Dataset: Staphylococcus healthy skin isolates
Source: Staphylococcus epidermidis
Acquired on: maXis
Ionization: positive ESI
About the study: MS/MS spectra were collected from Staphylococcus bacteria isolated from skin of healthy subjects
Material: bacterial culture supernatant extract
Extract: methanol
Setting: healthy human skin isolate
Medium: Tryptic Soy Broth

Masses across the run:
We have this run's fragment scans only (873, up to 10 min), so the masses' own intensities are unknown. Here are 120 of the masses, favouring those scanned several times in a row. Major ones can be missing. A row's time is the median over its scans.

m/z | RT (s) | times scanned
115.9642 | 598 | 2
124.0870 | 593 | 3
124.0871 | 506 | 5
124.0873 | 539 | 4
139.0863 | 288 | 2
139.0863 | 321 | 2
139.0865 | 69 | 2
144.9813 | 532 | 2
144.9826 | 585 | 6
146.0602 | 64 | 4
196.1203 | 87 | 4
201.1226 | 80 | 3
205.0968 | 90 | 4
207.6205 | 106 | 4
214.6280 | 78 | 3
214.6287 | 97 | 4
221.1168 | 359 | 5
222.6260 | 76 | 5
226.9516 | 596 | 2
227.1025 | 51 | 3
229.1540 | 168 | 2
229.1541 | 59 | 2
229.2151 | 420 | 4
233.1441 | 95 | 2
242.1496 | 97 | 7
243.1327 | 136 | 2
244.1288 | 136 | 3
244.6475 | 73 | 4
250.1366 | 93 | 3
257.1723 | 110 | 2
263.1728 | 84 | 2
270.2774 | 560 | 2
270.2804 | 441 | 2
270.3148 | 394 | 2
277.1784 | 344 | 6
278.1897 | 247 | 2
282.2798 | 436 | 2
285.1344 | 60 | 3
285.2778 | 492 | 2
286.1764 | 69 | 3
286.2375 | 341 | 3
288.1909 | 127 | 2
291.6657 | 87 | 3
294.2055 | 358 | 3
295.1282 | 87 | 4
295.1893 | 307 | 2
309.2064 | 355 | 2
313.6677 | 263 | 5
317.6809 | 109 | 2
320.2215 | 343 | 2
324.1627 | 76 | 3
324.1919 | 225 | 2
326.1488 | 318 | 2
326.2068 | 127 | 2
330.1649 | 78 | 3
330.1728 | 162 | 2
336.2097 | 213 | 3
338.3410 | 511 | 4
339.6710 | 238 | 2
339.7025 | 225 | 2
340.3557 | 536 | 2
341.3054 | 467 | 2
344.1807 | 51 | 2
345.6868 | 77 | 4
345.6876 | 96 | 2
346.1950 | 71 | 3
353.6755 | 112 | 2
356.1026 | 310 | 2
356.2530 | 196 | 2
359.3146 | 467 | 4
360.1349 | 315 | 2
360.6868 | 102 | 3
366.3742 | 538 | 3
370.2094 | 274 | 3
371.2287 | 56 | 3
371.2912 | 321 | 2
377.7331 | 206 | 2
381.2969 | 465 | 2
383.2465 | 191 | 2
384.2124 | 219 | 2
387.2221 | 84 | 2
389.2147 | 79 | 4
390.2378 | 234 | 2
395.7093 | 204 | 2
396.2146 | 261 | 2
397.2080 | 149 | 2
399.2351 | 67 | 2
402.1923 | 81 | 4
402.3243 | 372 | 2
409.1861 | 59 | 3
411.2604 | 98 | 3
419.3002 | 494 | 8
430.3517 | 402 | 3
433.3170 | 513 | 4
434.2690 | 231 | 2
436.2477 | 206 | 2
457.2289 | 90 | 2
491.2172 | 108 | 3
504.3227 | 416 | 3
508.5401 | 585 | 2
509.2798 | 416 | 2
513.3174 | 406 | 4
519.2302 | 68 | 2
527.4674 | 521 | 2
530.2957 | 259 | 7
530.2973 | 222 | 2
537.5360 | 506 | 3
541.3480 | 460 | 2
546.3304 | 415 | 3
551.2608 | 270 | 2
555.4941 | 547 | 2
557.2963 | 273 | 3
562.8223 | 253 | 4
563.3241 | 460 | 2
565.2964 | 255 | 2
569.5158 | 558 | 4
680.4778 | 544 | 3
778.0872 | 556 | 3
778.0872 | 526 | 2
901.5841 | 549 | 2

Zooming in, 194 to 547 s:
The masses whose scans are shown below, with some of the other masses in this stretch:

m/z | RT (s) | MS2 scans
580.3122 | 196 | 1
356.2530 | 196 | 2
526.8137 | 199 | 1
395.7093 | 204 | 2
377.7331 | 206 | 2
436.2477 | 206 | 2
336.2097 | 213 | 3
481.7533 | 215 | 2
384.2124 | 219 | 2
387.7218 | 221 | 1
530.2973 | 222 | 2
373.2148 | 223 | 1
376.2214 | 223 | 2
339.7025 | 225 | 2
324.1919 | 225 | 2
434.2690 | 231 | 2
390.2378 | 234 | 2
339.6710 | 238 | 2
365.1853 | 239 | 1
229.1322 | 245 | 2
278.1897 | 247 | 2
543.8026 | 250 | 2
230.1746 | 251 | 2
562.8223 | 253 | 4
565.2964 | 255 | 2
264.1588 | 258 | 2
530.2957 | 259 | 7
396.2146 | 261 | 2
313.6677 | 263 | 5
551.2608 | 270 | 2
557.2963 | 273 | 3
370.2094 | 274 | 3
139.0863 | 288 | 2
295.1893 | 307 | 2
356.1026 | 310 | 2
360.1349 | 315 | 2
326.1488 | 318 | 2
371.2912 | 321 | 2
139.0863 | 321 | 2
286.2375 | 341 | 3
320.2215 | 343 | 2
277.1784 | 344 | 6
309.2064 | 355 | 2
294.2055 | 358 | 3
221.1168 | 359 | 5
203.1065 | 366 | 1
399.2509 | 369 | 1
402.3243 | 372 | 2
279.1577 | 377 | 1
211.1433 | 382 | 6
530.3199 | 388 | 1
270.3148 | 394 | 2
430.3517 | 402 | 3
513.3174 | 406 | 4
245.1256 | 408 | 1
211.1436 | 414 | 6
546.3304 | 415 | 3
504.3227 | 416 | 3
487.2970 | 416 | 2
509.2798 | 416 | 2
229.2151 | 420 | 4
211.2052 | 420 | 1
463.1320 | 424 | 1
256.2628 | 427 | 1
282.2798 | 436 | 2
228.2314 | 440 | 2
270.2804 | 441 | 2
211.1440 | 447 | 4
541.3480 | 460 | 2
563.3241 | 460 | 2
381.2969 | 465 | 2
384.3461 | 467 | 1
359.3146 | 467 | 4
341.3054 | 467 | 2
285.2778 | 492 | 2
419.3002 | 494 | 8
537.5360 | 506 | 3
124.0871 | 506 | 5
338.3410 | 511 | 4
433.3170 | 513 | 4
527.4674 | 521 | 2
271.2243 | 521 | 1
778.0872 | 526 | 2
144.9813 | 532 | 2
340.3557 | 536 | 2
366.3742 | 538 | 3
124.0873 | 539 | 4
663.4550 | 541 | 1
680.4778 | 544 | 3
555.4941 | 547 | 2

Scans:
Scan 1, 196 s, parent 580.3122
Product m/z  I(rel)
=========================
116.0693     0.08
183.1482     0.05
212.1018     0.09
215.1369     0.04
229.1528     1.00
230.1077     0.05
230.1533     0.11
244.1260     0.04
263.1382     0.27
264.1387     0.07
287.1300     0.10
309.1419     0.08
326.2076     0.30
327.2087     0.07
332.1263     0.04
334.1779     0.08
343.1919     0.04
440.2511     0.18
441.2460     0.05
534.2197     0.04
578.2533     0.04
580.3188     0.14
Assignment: Tentative composition C29H43N5NaO6+. Another ion of the same compound would help confirm this. (p = 0.57)

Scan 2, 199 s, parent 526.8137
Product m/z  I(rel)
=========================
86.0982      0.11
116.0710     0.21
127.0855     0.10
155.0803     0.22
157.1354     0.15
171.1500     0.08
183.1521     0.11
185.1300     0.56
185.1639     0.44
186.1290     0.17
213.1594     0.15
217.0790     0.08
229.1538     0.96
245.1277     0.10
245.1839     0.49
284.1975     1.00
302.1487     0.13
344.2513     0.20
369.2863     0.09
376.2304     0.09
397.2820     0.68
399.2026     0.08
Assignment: Small ions: 116.0710 C5H10NO2+, 86.0982 C5H12N+. No formula scored well. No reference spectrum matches.

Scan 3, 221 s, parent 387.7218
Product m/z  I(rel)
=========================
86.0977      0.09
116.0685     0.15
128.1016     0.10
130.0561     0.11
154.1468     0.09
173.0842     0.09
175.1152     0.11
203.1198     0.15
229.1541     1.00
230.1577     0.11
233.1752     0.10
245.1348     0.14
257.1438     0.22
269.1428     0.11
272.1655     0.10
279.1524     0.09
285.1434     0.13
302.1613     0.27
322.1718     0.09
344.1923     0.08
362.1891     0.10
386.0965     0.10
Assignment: Small ions: 116.0685 C5H10NO2+, 86.0977 C5H12N+. No formula scored well. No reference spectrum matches.

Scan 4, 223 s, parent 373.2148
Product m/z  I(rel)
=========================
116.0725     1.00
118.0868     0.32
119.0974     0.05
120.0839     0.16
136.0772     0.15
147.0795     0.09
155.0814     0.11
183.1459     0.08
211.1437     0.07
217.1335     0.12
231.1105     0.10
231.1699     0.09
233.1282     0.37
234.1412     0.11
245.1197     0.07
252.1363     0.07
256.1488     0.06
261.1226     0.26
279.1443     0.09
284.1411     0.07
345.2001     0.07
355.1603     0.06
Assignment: Small ions: 118.0868 C5H12NO2+. No formula scored well. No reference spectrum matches.

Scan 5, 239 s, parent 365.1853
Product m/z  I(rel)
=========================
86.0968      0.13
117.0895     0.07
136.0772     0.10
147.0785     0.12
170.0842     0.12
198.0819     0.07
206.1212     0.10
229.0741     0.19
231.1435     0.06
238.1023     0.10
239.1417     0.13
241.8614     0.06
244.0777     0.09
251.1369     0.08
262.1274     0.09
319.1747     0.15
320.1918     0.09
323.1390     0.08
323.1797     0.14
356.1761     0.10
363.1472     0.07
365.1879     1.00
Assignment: Neutral losses: C3H6 to 323.1390. Small ions: 86.0968 C5H12N+. No formula scored well. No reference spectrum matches.

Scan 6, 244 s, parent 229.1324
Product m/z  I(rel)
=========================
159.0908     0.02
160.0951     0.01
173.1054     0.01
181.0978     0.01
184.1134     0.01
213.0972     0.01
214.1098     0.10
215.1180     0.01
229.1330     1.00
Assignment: Likely formula C14H16N2O ([M+H]+, ion C14H17N2O+). (p = 0.87).
Peak formulas, by exact mass:
- 159.0908: C10H11N2+ (C4H6O lost)
- 173.1054: C11H13N2+ (C3H4O lost)
- 184.1134: C13H14N+ (CH3NO lost)
- 215.1180: C13H15N2O+ (CH2 lost)
- 229.1330: C14H17N2O+ precursor

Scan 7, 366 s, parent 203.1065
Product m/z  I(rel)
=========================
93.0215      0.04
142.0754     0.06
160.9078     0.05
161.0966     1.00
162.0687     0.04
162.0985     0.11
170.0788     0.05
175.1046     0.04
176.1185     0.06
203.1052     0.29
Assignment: [M+H]+ of C13H14O2; a weak lead is CC(=O)c1ccc2c(c1)C=CC(C)(C)O2 or something close to it. A better scan would help confirm this. (p = 0.57).
Peak formulas, by exact mass:
- 161.0966: C11H13O+ (C2H2O lost)
- 203.1052: C13H15O2+ precursor
Structure candidates for C13H14O2 [M+H]+, most likely first:
- CC(=O)c1ccc2c(c1)C=CC(C)(C)O2, p=40%
- octadecanoyl-[ACP], C=C(C)C1Cc2cc(C(C)=O)ccc2O1, p=8%
- something else, p=52%

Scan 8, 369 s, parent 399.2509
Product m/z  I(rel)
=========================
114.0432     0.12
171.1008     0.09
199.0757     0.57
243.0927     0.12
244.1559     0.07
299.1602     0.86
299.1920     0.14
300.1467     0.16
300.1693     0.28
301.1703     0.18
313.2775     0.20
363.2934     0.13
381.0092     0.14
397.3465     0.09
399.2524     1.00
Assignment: [M+H]+ of C18H39O7P; a weak lead is Tri(butoxyethyl)phosphate, CCCCOCCOP(=O)(OCCOCCCC)OCCOCCCC or something close to it.

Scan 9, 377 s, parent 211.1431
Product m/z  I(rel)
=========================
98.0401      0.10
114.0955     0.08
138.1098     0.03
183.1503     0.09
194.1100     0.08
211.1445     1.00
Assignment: Tentative composition C11H19N2O2+.

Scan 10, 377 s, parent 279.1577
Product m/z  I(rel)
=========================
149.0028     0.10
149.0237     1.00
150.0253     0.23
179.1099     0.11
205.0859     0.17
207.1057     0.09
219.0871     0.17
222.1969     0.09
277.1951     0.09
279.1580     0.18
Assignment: [M+H]+ of C16H22O4; a weak lead is Dibutyl phthalate, CCCCOC(=O)c1ccccc1C(=O)OCCCC or something close to it. (p = 0.56). Likely class: Benzene and substituted derivatives. A better scan would help confirm this.
Peak formulas, by exact mass:
- 149.0237: C8H5O3+
- 205.0859: C12H13O3+ (C4H10O lost)
- 279.1580: C16H23O4+ precursor
Structure candidates for C16H22O4 [M+H]+, most likely first:
- Dibutyl phthalate, CCCCOC(=O)c1ccccc1C(=O)OCCCC, p=35%
- Butyl isobutyl phthalate, CCCCOC(=O)c1ccccc1C(=O)OCC(C)C, p=10%
- Diisobutyl phthalate, CC(C)COC(=O)c1ccccc1C(=O)OCC(C)C, p=3%
- something else, p=52%

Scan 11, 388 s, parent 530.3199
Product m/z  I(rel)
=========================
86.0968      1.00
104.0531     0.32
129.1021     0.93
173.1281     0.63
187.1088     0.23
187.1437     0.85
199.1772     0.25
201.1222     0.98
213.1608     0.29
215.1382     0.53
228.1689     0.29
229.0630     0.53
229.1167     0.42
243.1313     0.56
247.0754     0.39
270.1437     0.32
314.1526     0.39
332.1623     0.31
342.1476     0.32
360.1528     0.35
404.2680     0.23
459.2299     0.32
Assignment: Small ions: 86.0968 C5H12N+. Formula candidates: C29H44N3O6+, score 0.10. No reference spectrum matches.

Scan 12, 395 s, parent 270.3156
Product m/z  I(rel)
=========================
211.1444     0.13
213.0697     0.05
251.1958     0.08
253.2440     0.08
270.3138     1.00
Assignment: Tentative composition C18H40N+.

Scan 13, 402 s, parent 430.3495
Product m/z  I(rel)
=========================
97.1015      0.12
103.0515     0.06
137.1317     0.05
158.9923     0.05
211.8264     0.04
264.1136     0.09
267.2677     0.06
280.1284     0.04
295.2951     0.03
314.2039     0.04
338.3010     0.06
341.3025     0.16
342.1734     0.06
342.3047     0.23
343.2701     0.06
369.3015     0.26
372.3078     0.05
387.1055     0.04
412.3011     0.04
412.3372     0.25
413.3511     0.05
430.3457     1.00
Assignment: Neutral losses: H2O to 412.3372. Small ions: 97.1015 C7H13+. No formula scored well. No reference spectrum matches.

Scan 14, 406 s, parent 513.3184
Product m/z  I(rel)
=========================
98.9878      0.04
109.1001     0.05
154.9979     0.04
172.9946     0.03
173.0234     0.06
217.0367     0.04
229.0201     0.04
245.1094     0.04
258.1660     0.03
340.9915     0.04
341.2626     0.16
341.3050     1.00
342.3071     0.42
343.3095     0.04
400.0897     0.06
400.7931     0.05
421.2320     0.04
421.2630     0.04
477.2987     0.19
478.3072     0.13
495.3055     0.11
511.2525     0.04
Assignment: Probably LPG 18:0, C24H49O9P, as [M+H]+. (p = 0.72).
Peak formulas, by exact mass:
- 109.1001: C8H13+
- 341.3050: C21H41O3+
- 477.2987: C24H46O7P+ (2 H2O lost)
- 495.3055: C24H48O8P+ (H2O lost)

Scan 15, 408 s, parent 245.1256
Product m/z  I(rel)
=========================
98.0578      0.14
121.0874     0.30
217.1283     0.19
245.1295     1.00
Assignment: Tentative composition C14H17N2O2+. A better scan would help confirm this.

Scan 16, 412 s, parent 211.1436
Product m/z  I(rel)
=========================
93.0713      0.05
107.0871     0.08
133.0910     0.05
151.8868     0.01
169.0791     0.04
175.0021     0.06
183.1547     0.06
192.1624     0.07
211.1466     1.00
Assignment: Small ions: 107.0871 C8H11+, 93.0713 C7H9+. No formula scored well. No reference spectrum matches.

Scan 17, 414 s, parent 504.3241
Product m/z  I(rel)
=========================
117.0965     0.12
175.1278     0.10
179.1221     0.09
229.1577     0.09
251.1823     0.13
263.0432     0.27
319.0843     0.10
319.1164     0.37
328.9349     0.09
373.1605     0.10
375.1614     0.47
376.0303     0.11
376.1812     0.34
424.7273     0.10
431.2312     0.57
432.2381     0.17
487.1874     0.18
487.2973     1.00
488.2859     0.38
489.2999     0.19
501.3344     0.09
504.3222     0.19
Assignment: Tentative composition C29H47NO4P+. Another ion of the same compound would help confirm this. (p = 0.71).
Peak formulas, by exact mass:
- 229.1577: C16H21O+
- 263.0432: C13H12O4P+
- 431.2312: C25H36O4P+ (C4H11N lost)
- 487.2973: C29H44O4P+ (NH3 lost)
- 488.2859: C28H43NO4P+ (CH4 lost)
- 504.3222: C29H47NO4P+ precursor

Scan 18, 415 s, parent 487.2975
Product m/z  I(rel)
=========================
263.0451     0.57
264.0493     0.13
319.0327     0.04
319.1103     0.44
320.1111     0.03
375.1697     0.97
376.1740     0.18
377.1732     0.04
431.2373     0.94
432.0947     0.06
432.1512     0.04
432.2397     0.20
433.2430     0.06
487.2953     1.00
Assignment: Tentatively CC(C)(C)c1cc2c(c(C(C)(C)C)c1)OP(=O)(O)Oc1c(cc(C(C)(C)C)cc1C(C)(C)C)C2 (C29H43O4P, [M+H]+). (p = 0.56). Likely class: Organic phosphoric acids and derivatives.
Peak formulas, by exact mass:
- 263.0451: C13H12O4P+
- 319.1103: C17H20O4P+
- 375.1697: C21H28O4P+
- 431.2373: C25H36O4P+ (C4H8 lost)
- 487.2953: C29H44O4P+ precursor
Structure candidates for C29H43O4P [M+H]+, most likely first:
- CC(C)(C)c1cc2c(c(C(C)(C)C)c1)OP(=O)(O)Oc1c(cc(C(C)(C)C)cc1C(C)(C)C)C2, p=56%
- COP1(=O)Oc2c(cc(C(C)(C)C)cc2C(C)(C)C)-c2cc(C(C)(C)C)cc(C(C)(C)C)c2O1, p=3%
- CC(C)(C)c1cc(C(C)(C)C)c2cc1Cc1cc(c(C(C)(C)C)cc1C(C)(C)C)OP(=O)(O)O2, p=3%
- something else, p=38%

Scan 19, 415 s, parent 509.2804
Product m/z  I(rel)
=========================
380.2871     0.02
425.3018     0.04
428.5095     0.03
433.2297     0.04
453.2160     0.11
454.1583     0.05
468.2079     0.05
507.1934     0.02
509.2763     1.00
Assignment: Elutes with scan 18, and the two masses fit one molecule, C29H43O4P, as [M+H]+ there and [M+Na]+ here. That would make the ion C29H43NaO4P+.

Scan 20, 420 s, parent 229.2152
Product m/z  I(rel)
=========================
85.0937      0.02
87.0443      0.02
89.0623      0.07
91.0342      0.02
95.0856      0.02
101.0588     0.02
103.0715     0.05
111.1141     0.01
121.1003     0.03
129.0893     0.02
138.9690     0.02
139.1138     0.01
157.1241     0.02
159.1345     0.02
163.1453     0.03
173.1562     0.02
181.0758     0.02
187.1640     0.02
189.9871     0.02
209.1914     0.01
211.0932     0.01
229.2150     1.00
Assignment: Ion formula C14H29O2+; adduct and structure open. A better scan would help confirm this.

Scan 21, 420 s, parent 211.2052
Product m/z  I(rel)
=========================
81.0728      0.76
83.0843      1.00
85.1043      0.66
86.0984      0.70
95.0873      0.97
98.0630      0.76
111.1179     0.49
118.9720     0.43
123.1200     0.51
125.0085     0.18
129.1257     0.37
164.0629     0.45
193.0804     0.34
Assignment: Tentative composition C14H27O+.

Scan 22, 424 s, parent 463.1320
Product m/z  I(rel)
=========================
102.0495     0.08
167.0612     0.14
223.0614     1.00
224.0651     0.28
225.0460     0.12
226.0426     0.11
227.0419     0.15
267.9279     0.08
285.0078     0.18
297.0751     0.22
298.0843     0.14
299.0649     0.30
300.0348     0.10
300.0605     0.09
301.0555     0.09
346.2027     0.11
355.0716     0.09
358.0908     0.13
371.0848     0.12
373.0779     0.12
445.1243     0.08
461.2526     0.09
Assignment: Reads as siloxane background ion. (p = 0.79)

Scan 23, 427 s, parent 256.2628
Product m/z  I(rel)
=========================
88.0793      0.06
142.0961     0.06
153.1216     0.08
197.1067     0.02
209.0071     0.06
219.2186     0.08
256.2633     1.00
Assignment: Tentative composition C16H34NO+.

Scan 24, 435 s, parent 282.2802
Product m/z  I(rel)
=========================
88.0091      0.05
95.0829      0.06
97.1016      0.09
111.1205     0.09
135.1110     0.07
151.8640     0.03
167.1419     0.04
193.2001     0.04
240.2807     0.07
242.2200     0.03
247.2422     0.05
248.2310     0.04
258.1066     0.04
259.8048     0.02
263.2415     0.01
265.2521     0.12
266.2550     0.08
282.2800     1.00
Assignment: Tentative composition C18H36NO+.

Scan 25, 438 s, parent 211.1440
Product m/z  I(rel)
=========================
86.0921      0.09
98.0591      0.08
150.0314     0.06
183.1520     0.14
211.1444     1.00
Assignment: Likely formula C11H18N2O2 ([M+H]+, ion C11H19N2O2+).

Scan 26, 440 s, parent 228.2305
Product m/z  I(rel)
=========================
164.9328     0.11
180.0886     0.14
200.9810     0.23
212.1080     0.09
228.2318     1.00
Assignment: Tentative composition C14H30NO+. A better scan would help confirm this.

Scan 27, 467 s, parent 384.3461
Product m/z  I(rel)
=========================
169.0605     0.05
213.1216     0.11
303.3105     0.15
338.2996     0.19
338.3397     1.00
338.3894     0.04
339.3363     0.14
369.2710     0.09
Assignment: Ion formula C23H46NO3+; adduct and structure open. (p = 0.92).
Peak formulas, by exact mass:
- 338.3397: C22H44NO+ (CH2O2 lost)

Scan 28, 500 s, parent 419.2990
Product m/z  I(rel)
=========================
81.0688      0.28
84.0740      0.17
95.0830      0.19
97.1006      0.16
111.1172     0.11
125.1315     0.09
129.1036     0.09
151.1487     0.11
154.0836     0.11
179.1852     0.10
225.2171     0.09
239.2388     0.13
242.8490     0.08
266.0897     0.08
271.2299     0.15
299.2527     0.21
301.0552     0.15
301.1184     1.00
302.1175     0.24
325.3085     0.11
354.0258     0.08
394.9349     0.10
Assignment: Neutral losses: C6H12O6 to 239.2388. Small ions: 151.1487 C11H19+, 129.1036 C6H13N2O+, 125.1315 C9H17+, 111.1172 C8H15+, 97.1006 C7H13+. No formula scored well. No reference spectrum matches.

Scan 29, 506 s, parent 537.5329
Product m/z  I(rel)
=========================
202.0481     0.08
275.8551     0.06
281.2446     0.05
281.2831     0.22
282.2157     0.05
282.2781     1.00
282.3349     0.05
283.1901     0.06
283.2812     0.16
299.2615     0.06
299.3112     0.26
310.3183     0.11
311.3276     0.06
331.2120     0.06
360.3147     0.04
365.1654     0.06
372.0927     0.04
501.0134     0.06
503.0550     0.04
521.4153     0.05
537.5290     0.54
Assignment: Tentative composition C34H69N2O2+. (p = 0.60).
Peak formulas, by exact mass:
- 281.2446: C18H33O2+
- 281.2831: C19H37O+
- 282.2781: C18H36NO+
- 311.3276: C21H43O+
- 537.5290: C34H69N2O2+ precursor
Structure candidates for C34H68N2O2 [M+H]+, most likely first:
- N-[2-(hexadecanoylamino)ethyl]hexadecanamide, CCCCCCCCCCCCCCCC(=O)NCCNC(=O)CCCCCCCCCCCCCCC, p=44%
- something else, p=56%

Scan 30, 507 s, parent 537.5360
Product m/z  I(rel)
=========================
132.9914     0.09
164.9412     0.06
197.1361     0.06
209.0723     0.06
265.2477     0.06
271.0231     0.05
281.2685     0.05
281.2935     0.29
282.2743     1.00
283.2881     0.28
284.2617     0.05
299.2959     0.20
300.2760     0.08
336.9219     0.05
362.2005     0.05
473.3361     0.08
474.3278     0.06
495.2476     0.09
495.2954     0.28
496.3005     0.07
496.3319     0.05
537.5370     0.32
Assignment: Tentative composition C34H69N2O2+. A better scan would help confirm this. Some main peaks are unassigned, so the spectrum may be mixed.

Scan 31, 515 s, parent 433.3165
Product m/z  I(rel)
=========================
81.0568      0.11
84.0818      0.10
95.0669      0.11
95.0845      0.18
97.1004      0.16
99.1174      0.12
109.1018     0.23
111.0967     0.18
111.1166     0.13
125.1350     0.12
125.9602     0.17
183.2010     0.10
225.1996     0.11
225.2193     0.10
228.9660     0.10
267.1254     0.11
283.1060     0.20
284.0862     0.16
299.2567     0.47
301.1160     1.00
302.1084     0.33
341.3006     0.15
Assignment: Small ions: 111.1166 C8H15+, 109.1018 C8H13+, 99.1174 C7H15+, 97.1004 C7H13+, 84.0818 C5H10N+. No formula scored well. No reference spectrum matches.

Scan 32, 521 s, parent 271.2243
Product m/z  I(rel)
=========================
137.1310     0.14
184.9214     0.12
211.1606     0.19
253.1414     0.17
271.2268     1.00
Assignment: Ion formula C16H31O3+; adduct and structure open. May be an in-source fragment.

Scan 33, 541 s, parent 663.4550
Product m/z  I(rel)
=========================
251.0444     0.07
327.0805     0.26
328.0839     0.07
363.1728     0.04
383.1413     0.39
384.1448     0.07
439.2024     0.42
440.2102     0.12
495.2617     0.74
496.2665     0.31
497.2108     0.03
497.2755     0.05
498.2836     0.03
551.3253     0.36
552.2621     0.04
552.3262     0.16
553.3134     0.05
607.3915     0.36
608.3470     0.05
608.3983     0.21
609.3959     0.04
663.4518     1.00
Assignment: Ion formula C42H64O4P+; adduct and structure open. (p = 0.95).
Peak formulas, by exact mass:
- 251.0444: C12H12O4P+
- 383.1413: C22H24O4P+
- 439.2024: C26H32O4P+
- 495.2617: C30H40O4P+
- 497.2755: C30H42O4P+
- 551.3253: C34H48O4P+
- 607.3915: C38H56O4P+ (C4H8 lost)
- 663.4518: C42H64O4P+ precursor

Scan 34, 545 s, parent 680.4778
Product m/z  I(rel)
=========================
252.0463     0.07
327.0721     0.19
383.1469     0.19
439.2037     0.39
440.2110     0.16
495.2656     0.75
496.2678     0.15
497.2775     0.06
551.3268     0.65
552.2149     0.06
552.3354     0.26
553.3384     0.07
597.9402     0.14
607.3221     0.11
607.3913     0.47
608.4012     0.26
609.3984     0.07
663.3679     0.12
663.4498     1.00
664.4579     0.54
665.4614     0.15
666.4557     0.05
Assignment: Likely Tris(2,4-di-tert-butylphenyl)phosphate, CC(C)(C)c1ccc(OP(=O)(Oc2ccc(C(C)(C)C)cc2C(C)(C)C)Oc2ccc(C(C)(C)C)cc2C(C)(C)C)c(C(C)(C)C)c1 (C42H63O4P, [M+NH4]+). (p = 0.82). Likely class: Organic phosphoric acids and derivatives.
Peak formulas, by exact mass:
- 439.2037: C26H32O4P+
- 495.2656: C30H40O4P+
- 497.2775: C30H42O4P+
- 551.3268: C34H48O4P+
- 607.3913: C38H56O4P+ (C4H11N lost)
- 663.4498: C42H64O4P+ (NH3 lost)
- 666.4557: C41H65NO4P+ (CH2 lost)
Structure candidates for C42H63O4P [M+NH4]+, most likely first:
- Tris(2,4-di-tert-butylphenyl)phosphate, CC(C)(C)c1ccc(OP(=O)(Oc2ccc(C(C)(C)C)cc2C(C)(C)C)Oc2ccc(C(C)(C)C)cc2C(C)(C)C)c(C(C)(C)C)c1, p=82%
- something else, p=18%

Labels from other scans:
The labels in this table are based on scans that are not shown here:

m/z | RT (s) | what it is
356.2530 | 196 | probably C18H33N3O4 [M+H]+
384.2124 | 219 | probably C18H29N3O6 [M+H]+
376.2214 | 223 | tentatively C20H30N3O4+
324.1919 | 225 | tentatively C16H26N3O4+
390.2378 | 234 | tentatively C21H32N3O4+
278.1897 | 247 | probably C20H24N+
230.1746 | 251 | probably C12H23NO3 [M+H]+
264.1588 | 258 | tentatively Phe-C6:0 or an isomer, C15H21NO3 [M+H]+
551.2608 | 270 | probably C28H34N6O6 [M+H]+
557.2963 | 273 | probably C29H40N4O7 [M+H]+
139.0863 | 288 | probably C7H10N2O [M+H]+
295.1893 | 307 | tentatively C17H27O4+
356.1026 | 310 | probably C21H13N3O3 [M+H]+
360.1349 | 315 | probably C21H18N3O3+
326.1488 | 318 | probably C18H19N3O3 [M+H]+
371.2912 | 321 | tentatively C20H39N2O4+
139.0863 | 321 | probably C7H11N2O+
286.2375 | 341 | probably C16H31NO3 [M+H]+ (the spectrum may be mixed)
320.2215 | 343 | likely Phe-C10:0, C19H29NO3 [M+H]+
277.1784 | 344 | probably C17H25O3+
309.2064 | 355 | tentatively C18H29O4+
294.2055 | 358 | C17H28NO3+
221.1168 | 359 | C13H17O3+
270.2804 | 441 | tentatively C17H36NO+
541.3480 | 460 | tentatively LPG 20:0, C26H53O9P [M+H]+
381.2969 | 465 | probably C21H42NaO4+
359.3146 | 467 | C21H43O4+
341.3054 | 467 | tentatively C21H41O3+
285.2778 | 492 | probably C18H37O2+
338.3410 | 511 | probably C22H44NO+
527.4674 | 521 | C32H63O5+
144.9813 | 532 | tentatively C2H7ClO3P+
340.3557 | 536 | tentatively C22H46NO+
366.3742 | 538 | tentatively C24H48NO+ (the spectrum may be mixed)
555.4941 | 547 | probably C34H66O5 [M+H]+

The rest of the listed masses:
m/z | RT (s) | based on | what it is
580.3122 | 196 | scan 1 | tentatively C29H43N5NaO6+
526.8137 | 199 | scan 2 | unlabelled
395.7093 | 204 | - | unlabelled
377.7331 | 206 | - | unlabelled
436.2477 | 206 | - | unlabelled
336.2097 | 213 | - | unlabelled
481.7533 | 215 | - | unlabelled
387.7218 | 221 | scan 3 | unlabelled
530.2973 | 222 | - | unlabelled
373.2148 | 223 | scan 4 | unlabelled
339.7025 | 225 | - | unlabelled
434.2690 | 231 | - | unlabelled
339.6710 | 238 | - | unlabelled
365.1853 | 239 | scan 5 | unlabelled
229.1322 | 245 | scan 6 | probably C14H16N2O [M+H]+
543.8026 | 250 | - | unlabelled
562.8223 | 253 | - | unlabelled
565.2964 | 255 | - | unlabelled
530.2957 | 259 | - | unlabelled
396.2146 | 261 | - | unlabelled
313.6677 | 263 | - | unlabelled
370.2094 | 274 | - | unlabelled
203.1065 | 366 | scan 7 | tentatively CC(=O)c1ccc2c(c1)C=CC(C)(C)O2 or an isomer, C13H14O2 [M+H]+
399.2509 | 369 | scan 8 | tentatively Tri(butoxyethyl)phosphate or an isomer, C18H39O7P [M+H]+, usually a lab contaminant
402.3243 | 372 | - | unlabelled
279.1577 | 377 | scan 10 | tentatively Dibutyl phthalate or an isomer, C16H22O4 [M+H]+, usually a lab contaminant
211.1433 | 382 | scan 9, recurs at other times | tentatively C11H19N2O2+ (perhaps background, or a peak's tail)
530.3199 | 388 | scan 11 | unlabelled
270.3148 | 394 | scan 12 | tentatively C18H40N+
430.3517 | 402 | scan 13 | unlabelled
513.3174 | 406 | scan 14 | likely LPG 18:0, C24H49O9P [M+H]+
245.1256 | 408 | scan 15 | tentatively C14H17N2O2+
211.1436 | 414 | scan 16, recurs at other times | unlabelled (perhaps background, or a peak's tail)
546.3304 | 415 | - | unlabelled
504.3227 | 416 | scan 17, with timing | probably [M+NH4]+ of the molecule that gives 487.2970 (C29H43O4P), usually a lab contaminant
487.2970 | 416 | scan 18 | tentatively CC(C)(C)c1cc2c(c(C(C)(C)C)c1)OP(=O)(O)Oc1c(cc(C(C)(C)C)cc1C(C)(C)C)C2, C29H43O4P [M+H]+, usually a lab contaminant
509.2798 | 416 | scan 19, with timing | probably [M+Na]+ of the molecule that gives 487.2970 (C29H43O4P), usually a lab contaminant
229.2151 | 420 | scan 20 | probably C14H29O2+
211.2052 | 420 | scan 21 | tentatively C14H27O+
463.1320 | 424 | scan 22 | probably a siloxane background ion
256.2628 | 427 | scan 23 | tentatively C16H34NO+
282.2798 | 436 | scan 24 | tentatively C18H36NO+
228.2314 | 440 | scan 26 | tentatively C14H30NO+
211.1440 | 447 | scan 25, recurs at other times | probably C11H18N2O2 [M+H]+ (perhaps background, or a peak's tail)
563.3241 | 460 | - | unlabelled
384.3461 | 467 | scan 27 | C23H46NO3+
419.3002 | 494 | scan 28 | unlabelled
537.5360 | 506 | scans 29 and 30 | tentatively C34H69N2O2+
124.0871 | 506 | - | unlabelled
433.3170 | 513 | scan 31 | unlabelled
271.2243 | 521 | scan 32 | probably C16H31O3+
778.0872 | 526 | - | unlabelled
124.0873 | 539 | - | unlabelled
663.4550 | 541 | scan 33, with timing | probably [M+H]+ of the molecule that gives 680.4778 (likely Tris(2,4-di-tert-butylphenyl)phosphate), usually a lab contaminant
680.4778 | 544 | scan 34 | likely Tris(2,4-di-tert-butylphenyl)phosphate, C42H63O4P [M+NH4]+, usually a lab contaminant

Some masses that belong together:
- At 416 s, 3 masses probably come from one molecule, tentatively CC(C)(C)c1cc2c(c(C(C)(C)C)c1)OP(=O)(O)Oc1c(cc(C(C)(C)C)cc1C(C)(C)C)C2 (C29H43O4P), usually a lab contaminant: 487.2970 [M+H]+, 509.2798 [M+Na]+ and 504.3227 [M+NH4]+.
- At 544 s, 2 masses probably come from one molecule, likely Tris(2,4-di-tert-butylphenyl)phosphate (C42H63O4P), usually a lab contaminant: 680.4778 [M+NH4]+ and 663.4550 [M+H]+.